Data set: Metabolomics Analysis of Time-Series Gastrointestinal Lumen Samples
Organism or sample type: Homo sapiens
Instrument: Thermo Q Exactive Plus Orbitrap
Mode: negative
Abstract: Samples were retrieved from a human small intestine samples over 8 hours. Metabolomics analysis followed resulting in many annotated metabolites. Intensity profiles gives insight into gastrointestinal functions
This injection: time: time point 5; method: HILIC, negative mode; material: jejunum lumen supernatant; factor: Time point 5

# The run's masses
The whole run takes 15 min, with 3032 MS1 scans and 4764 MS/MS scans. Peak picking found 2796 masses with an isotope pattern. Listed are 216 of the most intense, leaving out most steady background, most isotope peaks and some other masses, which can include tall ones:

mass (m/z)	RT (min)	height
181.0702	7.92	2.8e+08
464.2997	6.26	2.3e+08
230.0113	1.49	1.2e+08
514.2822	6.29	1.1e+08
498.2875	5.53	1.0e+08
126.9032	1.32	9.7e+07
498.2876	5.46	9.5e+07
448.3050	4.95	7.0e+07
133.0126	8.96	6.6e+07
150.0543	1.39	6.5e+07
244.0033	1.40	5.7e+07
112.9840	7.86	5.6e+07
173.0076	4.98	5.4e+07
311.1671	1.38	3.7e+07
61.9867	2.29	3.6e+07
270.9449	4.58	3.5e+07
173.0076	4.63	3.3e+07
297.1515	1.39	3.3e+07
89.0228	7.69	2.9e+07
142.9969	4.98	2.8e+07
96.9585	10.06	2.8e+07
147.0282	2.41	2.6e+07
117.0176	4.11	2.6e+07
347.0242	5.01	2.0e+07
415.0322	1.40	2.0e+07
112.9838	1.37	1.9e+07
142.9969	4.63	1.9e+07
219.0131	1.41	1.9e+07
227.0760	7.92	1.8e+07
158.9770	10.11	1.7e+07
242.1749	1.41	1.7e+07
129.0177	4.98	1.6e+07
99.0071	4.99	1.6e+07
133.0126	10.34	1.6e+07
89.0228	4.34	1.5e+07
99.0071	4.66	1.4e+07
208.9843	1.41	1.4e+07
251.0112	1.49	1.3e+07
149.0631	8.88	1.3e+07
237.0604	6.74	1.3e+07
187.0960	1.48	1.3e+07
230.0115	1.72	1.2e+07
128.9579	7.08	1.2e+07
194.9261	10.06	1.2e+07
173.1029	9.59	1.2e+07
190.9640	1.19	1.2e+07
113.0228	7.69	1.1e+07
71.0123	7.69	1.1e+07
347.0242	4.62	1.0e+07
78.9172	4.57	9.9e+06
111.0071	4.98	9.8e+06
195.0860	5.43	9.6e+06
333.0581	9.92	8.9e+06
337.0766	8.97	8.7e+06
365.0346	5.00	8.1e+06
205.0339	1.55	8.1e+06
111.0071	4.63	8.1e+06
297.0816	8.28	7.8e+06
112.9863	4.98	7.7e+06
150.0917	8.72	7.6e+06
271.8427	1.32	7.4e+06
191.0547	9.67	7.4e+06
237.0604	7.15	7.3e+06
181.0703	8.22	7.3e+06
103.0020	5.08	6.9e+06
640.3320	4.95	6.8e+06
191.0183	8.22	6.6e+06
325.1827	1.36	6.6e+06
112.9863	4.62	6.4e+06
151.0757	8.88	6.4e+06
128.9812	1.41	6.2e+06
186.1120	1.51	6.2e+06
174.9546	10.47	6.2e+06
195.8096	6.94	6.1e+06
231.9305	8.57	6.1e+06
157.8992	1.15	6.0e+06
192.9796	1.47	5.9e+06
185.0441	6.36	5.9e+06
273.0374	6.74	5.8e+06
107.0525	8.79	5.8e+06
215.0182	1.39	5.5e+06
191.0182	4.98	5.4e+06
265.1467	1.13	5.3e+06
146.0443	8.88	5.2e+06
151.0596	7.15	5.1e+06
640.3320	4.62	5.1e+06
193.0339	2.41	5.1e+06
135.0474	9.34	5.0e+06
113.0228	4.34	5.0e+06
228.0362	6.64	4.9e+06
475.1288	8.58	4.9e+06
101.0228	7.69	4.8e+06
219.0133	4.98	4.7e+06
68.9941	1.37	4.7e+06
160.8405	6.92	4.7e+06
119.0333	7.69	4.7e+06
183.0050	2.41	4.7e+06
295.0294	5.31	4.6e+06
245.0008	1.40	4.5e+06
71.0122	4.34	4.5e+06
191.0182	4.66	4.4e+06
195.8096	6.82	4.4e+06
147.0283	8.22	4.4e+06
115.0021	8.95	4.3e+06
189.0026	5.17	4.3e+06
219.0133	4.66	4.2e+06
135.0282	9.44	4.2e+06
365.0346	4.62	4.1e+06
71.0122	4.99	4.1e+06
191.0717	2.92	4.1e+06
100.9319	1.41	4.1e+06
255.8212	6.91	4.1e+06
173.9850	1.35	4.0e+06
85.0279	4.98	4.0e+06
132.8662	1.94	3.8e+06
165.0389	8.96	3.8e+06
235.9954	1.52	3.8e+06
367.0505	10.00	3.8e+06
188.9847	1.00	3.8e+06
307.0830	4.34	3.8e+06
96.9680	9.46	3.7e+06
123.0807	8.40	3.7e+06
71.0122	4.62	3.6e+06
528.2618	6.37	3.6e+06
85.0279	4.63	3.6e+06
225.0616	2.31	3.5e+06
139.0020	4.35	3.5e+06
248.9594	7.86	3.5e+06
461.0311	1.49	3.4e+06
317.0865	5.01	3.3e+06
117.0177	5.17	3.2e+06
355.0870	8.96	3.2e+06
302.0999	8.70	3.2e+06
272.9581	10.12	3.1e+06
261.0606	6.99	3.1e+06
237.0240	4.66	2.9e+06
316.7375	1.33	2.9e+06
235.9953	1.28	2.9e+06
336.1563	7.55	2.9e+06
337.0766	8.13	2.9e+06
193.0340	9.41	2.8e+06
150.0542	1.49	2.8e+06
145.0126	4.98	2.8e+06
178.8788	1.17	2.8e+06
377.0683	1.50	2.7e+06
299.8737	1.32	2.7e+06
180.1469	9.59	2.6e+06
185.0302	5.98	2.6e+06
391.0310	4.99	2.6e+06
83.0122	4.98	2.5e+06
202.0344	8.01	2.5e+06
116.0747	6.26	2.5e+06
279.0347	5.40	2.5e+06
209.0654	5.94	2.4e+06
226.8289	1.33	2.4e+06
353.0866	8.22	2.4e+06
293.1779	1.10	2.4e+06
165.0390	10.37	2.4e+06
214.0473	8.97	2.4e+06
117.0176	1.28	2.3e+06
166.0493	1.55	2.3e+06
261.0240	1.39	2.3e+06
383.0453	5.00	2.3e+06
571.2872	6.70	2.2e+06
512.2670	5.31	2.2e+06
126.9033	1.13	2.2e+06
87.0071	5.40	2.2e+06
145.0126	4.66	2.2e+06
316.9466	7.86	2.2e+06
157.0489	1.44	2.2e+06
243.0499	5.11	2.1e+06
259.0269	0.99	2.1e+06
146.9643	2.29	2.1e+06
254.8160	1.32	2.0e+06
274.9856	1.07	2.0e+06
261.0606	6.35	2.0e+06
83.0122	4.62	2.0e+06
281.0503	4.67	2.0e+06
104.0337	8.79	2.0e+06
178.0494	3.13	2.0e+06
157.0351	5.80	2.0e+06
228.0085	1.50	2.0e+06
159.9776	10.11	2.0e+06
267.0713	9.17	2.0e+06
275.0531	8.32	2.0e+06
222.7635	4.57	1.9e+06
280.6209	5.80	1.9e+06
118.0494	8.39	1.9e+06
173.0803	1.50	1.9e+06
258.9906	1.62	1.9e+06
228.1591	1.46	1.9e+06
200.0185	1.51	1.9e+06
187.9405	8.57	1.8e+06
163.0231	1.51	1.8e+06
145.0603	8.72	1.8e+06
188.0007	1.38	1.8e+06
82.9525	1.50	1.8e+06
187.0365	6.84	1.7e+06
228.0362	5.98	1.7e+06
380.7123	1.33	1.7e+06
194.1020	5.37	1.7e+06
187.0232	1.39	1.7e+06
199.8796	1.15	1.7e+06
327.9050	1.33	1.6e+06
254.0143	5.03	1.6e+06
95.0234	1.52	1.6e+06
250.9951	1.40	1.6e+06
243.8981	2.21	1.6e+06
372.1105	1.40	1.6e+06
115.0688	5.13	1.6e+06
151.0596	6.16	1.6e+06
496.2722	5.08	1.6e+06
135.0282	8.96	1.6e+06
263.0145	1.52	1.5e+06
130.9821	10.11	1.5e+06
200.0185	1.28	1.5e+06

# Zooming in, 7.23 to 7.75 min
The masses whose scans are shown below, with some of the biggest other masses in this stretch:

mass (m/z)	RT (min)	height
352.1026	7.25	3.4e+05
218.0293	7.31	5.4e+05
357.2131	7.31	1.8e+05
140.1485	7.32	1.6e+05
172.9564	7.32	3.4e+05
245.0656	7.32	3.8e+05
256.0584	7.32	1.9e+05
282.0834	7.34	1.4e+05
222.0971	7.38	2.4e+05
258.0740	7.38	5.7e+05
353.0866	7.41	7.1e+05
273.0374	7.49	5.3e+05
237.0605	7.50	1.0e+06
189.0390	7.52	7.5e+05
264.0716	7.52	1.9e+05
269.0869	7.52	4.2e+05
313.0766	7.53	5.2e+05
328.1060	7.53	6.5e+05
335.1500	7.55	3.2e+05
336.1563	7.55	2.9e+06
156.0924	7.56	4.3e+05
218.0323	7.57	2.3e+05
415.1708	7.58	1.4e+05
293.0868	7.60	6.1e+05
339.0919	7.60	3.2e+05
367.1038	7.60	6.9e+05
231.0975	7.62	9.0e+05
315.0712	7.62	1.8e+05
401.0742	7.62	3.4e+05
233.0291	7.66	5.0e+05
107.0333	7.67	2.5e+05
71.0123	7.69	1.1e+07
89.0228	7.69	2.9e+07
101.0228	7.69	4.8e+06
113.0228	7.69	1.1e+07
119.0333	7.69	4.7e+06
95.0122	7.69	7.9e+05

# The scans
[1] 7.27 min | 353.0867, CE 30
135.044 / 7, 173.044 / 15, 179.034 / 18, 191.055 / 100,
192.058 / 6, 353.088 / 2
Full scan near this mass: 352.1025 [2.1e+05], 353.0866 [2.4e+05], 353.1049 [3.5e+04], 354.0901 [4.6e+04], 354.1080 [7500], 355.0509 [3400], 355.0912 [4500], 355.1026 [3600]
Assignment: [M-H]- of C16H18O9, probably Chlorogenic Acid, O=C(C=Cc1ccc(O)c(O)c1)OC1CC(O)(C(=O)O)CC(O)C1O. Class: Organooxygen compounds.
Structure candidates for C16H18O9 [M-H]-, most likely first: Chlorogenic Acid, O=C(C=Cc1ccc(O)c(O)c1)OC1CC(O)(C(=O)O)CC(O)C1O (0.88) | something else (0.12)
Fragment ions: m/z 191.055 C7H11O6- quinate | m/z 179.034 C9H7O4- caffeate | m/z 173.044 C7H9O5- (piece *C1CC(O)(C(=O)O)CC(O)C1O) | m/z 135.044 C8H7O2- (piece *C=Cc1ccc(O)c(O)c1)

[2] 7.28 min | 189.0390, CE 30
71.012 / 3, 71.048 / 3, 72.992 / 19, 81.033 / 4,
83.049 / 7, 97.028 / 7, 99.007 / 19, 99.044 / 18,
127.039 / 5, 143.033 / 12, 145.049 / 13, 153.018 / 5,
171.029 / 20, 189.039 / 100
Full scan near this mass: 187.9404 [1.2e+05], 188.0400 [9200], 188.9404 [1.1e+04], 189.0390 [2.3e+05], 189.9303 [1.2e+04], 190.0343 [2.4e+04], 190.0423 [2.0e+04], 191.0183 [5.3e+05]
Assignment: Ion formula C7H9O6-; adduct and structure open.
Fragment ions: m/z 189.039 C7H9O6- precursor | m/z 171.029 C7H7O5- loss of H2O | m/z 153.018 C7H5O4- loss of 2 H2O | m/z 145.049 C6H9O4- loss of CO2 | m/z 143.033 C6H7O4- loss of CH2O2 | m/z 127.039 C6H7O3- loss of CH2O3 | m/z 99.044 C5H7O2- loss of C2H2O4 | m/z 99.007 C4H3O3- loss of C3H6O3 | m/z 97.028 C5H5O2- loss of C2H4O4 | m/z 83.049 C5H7O- | m/z 81.033 C5H5O- | m/z 72.992 C2HO3- | m/z 71.048 C4H7O- | m/z 71.012 C3H3O2-

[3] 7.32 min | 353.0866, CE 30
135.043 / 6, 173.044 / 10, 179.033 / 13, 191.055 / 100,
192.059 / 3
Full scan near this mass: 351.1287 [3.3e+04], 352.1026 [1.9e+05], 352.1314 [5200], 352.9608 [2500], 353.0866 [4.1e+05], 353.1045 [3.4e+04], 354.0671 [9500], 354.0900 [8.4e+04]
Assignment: [M-H]- of C16H18O9, probably Chlorogenic Acid, O=C(C=Cc1ccc(O)c(O)c1)OC1CC(O)(C(=O)O)CC(O)C1O. Class: Organooxygen compounds.
Structure candidates for C16H18O9 [M-H]-, most likely first: Chlorogenic Acid, O=C(C=Cc1ccc(O)c(O)c1)OC1CC(O)(C(=O)O)CC(O)C1O (0.89) | something else (0.11)
Fragment ions: m/z 191.055 C7H11O6- quinate | m/z 179.033 C9H7O4- caffeate | m/z 173.044 C7H9O5- (piece *C1CC(O)(C(=O)O)CC(O)C1O) | m/z 135.043 C8H7O2- (piece *C=Cc1ccc(O)c(O)c1)

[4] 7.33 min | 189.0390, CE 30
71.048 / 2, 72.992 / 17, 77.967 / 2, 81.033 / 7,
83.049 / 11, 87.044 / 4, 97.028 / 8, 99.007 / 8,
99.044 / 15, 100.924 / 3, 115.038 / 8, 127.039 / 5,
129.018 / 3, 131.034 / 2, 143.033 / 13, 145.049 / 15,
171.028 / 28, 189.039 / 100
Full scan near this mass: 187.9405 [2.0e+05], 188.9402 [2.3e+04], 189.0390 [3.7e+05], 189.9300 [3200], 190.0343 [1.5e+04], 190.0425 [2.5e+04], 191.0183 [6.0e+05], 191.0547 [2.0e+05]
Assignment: Ion formula C7H9O6-; adduct and structure open.
Fragment ions: m/z 189.039 C7H9O6- precursor | m/z 171.028 C7H7O5- loss of H2O | m/z 145.049 C6H9O4- loss of CO2 | m/z 143.033 C6H7O4- loss of CH2O2 | m/z 131.034 C5H7O4- loss of C2H2O2 | m/z 129.018 C5H5O4- loss of C2H4O2 | m/z 127.039 C6H7O3- loss of CH2O3 | m/z 115.038 C5H7O3- loss of C2H2O3 | m/z 99.044 C5H7O2- loss of C2H2O4 | m/z 99.007 C4H3O3- loss of C3H6O3 | m/z 97.028 C5H5O2- loss of C2H4O4 | m/z 87.044 C4H7O2- | m/z 83.049 C5H7O- | m/z 81.033 C5H5O- | m/z 72.992 C2HO3- | m/z 71.048 C4H7O-

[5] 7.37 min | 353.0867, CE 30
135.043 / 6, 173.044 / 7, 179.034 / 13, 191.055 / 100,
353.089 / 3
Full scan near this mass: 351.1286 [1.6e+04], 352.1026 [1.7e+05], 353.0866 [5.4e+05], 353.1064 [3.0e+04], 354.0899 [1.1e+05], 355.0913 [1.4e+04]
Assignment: Putatively Chlorogenic Acid (C16H18O9, [M-H]-): c1cc(O)c(O)cc1C=CC(=O)OC1CC(O)(C(=O)O)CC(O)C1O Could also be 1-Caffeoylquinic acid (O=C(C=Cc1ccc(O)c(O)c1)OC1(C(=O)O)CC(O)C(O)C(O)C1). Compound class: Organic oxygen compounds > Organooxygen compounds.
Fragment ions: m/z 191.055 C7H11O6- | m/z 179.034 C9H7O4- | m/z 173.044 C7H9O5- | m/z 135.043 C8H7O2-

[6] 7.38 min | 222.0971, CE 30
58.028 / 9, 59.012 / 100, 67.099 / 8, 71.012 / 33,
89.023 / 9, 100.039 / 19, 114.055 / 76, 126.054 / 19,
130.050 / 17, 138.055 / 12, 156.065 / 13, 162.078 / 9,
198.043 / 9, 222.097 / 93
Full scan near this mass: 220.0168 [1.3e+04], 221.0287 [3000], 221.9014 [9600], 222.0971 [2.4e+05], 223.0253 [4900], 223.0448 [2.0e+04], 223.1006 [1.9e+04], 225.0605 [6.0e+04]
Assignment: Ion C8H16NO6-, likely [M-H]- of C8H17NO6; structure open. Class: Organooxygen compounds.
Structure candidates for C8H17NO6 [M-H]-, most likely first: N-(1,3,4,5,6-pentahydroxyhexan-2-yl)acetamide, CC(=O)NC(CO)C(O)C(O)C(O)CO (0.41) | N-[(2S,3R,4R,5R)-2,3,4,5,6-pentahydroxyhexyl]acetamide, CC(=O)NCC(O)C(O)C(O)C(O)CO (0.03) | CC(=O)NC(CO)C(O)C(CO)OCO (0.03) | something else (0.53)
Fragment ions: m/z 222.097 C8H16NO6- precursor | m/z 156.065 C7H10NO3- | m/z 138.055 C7H8NO2- | m/z 130.050 C5H8NO3- loss of C3H8O3 | m/z 126.054 C6H8NO2- | m/z 114.055 C5H8NO2- | m/z 100.039 C4H6NO2- | m/z 89.023 C3H5O3- | m/z 71.012 C3H3O2- | m/z 59.012 C2H3O2- | m/z 58.028 C2H4NO-

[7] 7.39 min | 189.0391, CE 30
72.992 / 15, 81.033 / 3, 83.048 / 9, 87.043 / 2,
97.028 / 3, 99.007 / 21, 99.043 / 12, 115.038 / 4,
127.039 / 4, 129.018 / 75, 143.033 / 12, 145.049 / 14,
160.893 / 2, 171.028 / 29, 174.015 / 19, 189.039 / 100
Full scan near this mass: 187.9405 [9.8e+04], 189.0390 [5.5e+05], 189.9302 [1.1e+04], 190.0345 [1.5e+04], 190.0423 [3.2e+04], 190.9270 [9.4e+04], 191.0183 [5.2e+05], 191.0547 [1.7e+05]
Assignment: Ion formula C7H9O6-; adduct and structure open.
Fragment ions: m/z 189.039 C7H9O6- precursor | m/z 171.028 C7H7O5- loss of H2O | m/z 145.049 C6H9O4- loss of CO2 | m/z 143.033 C6H7O4- loss of CH2O2 | m/z 129.018 C5H5O4- loss of C2H4O2 | m/z 127.039 C6H7O3- loss of CH2O3 | m/z 115.038 C5H7O3- loss of C2H2O3 | m/z 99.043 C5H7O2- loss of C2H2O4 | m/z 99.007 C4H3O3- loss of C3H6O3 | m/z 97.028 C5H5O2- loss of C2H4O4 | m/z 83.048 C5H7O- | m/z 81.033 C5H5O- | m/z 72.992 C2HO3-

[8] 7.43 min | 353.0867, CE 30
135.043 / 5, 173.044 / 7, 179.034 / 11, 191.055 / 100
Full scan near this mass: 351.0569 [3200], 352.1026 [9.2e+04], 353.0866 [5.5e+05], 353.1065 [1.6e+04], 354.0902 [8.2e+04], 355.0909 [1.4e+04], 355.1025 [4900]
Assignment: [M-H]- of C16H18O9, probably Chlorogenic Acid, O=C(C=Cc1ccc(O)c(O)c1)OC1CC(O)(C(=O)O)CC(O)C1O. Class: Organooxygen compounds.
Structure candidates for C16H18O9 [M-H]-, most likely first: Chlorogenic Acid, O=C(C=Cc1ccc(O)c(O)c1)OC1CC(O)(C(=O)O)CC(O)C1O (0.89) | something else (0.11)
Fragment ions: m/z 191.055 C7H11O6- quinate | m/z 179.034 C9H7O4- caffeate | m/z 173.044 C7H9O5- (piece *C1CC(O)(C(=O)O)CC(O)C1O) | m/z 135.043 C8H7O2- (piece *C=Cc1ccc(O)c(O)c1)

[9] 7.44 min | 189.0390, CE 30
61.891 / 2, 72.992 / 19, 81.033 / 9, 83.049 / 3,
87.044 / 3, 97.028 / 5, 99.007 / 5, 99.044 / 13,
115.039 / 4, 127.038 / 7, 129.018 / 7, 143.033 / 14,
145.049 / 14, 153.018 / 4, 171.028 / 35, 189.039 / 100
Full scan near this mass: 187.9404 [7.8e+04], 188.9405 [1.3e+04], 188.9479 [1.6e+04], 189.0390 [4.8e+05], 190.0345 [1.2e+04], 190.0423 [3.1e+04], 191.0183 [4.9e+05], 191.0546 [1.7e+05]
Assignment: Ion formula C7H9O6-; adduct and structure open.
Fragment ions: m/z 189.039 C7H9O6- precursor | m/z 171.028 C7H7O5- loss of H2O | m/z 153.018 C7H5O4- loss of 2 H2O | m/z 145.049 C6H9O4- loss of CO2 | m/z 143.033 C6H7O4- loss of CH2O2 | m/z 129.018 C5H5O4- loss of C2H4O2 | m/z 127.038 C6H7O3- loss of CH2O3 | m/z 115.039 C5H7O3- loss of C2H2O3 | m/z 99.044 C5H7O2- loss of C2H2O4 | m/z 99.007 C4H3O3- loss of C3H6O3 | m/z 97.028 C5H5O2- loss of C2H4O4 | m/z 87.044 C4H7O2- | m/z 83.049 C5H7O- | m/z 81.033 C5H5O- | m/z 72.992 C2HO3-

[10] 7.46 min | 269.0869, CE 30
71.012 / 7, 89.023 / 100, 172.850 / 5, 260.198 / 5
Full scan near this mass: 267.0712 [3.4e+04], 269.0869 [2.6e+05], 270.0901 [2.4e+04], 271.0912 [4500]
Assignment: Best ion formula, uncertain: C9H17O9-. This scan alone may not settle the call.
Fragment ions: m/z 89.023 C3H5O3- | m/z 71.012 C3H3O2-

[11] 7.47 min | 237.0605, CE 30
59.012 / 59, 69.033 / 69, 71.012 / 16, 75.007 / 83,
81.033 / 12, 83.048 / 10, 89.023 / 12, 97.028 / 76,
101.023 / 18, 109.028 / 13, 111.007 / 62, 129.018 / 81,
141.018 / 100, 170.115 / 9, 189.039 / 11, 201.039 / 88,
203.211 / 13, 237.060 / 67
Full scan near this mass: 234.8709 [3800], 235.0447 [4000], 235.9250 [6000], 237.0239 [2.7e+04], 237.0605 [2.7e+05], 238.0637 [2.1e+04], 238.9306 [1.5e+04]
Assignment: Ion formula C8H13O8-; adduct and structure open.
Fragment ions: m/z 237.060 C8H13O8- precursor | m/z 201.039 C8H9O6- loss of 2 H2O | m/z 189.039 C7H9O6- loss of CH4O2 | m/z 141.018 C6H5O4- | m/z 129.018 C5H5O4- | m/z 111.007 C5H3O3- | m/z 109.028 C6H5O2- | m/z 101.023 C4H5O3- | m/z 97.028 C5H5O2- | m/z 89.023 C3H5O3- | m/z 83.048 C5H7O- | m/z 81.033 C5H5O- | m/z 75.007 C2H3O3- | m/z 71.012 C3H3O2- | m/z 69.033 C4H5O- | m/z 59.012 C2H3O2-

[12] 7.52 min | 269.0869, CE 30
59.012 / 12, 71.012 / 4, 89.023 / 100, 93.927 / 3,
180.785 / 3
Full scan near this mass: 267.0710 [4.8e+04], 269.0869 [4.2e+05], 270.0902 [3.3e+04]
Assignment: Ion formula C9H17O9-; adduct and structure open.
Fragment ions: m/z 89.023 C3H5O3- | m/z 71.012 C3H3O2- | m/z 59.012 C2H3O2-

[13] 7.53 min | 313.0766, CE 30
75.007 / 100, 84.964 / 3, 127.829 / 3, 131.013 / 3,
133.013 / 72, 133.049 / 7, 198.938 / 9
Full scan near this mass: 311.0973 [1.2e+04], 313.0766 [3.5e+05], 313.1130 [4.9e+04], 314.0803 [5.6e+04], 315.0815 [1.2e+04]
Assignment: Losses from the precursor: C6H12O6 to 133.013. By mass alone: 75.007 C2H3O3-. Formula candidates: C11H13N4O7-, score 0.43. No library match.

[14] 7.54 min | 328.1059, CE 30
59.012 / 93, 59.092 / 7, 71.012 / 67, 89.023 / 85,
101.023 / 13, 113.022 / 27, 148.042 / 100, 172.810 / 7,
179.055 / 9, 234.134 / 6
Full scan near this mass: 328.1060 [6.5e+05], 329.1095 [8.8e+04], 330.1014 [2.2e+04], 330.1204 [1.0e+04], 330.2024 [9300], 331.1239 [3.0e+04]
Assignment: Losses from the precursor: C6H12O6 to 148.042. By mass alone: 89.023 C3H5O3-, 71.012 C3H3O2-, 59.012 C2H3O2-. Commonly read as 89.023 (lactate), though other structures fit. Formula: undetermined. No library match.

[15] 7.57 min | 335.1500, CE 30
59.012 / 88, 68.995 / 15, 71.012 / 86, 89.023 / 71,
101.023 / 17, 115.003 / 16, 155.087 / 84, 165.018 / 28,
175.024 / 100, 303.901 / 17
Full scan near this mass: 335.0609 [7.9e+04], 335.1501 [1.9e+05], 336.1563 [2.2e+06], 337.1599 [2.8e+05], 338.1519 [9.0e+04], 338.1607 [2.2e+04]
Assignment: Losses from the precursor: C6H12O6 to 155.087. By mass alone: 115.003 C4H3O4-, 89.023 C3H5O3-, 71.012 C3H3O2-, 59.012 C2H3O2-. Commonly read as 89.023 (lactate), though other structures fit. Formula: undetermined. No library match.

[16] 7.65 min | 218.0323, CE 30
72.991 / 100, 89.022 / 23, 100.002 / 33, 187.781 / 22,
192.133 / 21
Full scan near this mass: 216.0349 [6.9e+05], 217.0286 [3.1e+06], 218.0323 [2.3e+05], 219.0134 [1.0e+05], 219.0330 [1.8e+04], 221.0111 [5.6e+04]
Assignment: By mass alone: 100.002 C3H2NO3-, 89.022 C3H5O3-, 72.991 C2HO3-. Commonly read as 89.022 (lactate), though other structures fit. Formula candidates: C6H9N3O4P-, score 0.76. If right, neutral C6H10N3O4P, [M-H]-. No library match.

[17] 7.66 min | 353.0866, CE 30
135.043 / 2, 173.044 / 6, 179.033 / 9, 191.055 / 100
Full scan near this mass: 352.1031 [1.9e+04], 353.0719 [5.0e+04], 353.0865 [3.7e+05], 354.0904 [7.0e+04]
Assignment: [M-H]- of C16H18O9, probably Chlorogenic Acid, O=C(C=Cc1ccc(O)c(O)c1)OC1CC(O)(C(=O)O)CC(O)C1O. Class: Organooxygen compounds.
Structure candidates for C16H18O9 [M-H]-, most likely first: Chlorogenic Acid, O=C(C=Cc1ccc(O)c(O)c1)OC1CC(O)(C(=O)O)CC(O)C1O (0.89) | something else (0.11)
Fragment ions: m/z 191.055 C7H11O6- quinate | m/z 179.033 C9H7O4- caffeate | m/z 173.044 C7H9O5- (piece *C1CC(O)(C(=O)O)CC(O)C1O)

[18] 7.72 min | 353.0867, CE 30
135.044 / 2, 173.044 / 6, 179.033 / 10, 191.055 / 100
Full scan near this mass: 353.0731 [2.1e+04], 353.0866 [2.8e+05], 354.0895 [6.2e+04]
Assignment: [M-H]- of C16H18O9, probably Chlorogenic Acid, O=C(C=Cc1ccc(O)c(O)c1)OC1CC(O)(C(=O)O)CC(O)C1O. Class: Organooxygen compounds.
Structure candidates for C16H18O9 [M-H]-, most likely first: Chlorogenic Acid, O=C(C=Cc1ccc(O)c(O)c1)OC1CC(O)(C(=O)O)CC(O)C1O (0.89) | something else (0.11)
Fragment ions: m/z 191.055 C7H11O6- quinate | m/z 179.033 C9H7O4- caffeate | m/z 173.044 C7H9O5- (piece *C1CC(O)(C(=O)O)CC(O)C1O)

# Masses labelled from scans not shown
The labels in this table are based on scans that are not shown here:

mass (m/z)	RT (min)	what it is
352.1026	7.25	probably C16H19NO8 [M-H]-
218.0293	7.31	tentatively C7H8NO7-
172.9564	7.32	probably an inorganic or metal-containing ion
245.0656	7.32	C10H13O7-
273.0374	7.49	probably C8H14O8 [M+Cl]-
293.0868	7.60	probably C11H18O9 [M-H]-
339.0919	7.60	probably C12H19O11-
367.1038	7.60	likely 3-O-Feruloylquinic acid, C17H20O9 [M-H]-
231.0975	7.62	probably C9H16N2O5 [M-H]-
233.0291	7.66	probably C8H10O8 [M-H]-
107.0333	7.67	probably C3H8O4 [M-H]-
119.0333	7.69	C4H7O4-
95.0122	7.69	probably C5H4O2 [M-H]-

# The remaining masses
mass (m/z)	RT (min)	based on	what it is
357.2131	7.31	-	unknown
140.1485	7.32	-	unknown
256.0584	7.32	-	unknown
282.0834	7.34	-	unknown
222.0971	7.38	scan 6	probably C8H17NO6 [M-H]-
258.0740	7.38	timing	probably [M+Cl]- of the molecule that gives 222.0971 (C8H17NO6)
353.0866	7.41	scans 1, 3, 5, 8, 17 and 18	likely Chlorogenic Acid, C16H18O9 [M-H]-
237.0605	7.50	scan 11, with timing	probably [M-H]- of the molecule that gives 273.0374 (C8H14O8)
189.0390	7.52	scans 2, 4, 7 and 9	C7H9O6-
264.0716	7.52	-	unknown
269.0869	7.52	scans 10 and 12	tentatively C9H17O9-
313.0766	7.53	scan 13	unknown
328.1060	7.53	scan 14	unknown
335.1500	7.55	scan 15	unknown
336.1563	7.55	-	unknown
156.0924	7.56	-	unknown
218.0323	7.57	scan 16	unknown
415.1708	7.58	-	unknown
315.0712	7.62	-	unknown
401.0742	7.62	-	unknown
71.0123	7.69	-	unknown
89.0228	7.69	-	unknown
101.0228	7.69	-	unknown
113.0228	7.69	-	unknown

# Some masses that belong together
- At 7.38 min, 2 masses probably come from one molecule, C8H17NO6: 222.0971 [M-H]- and 258.0740 [M+Cl]-.
- At 7.49 min, 2 masses probably come from one molecule, C8H14O8: 273.0374 [M+Cl]- and 237.0605 [M-H]-.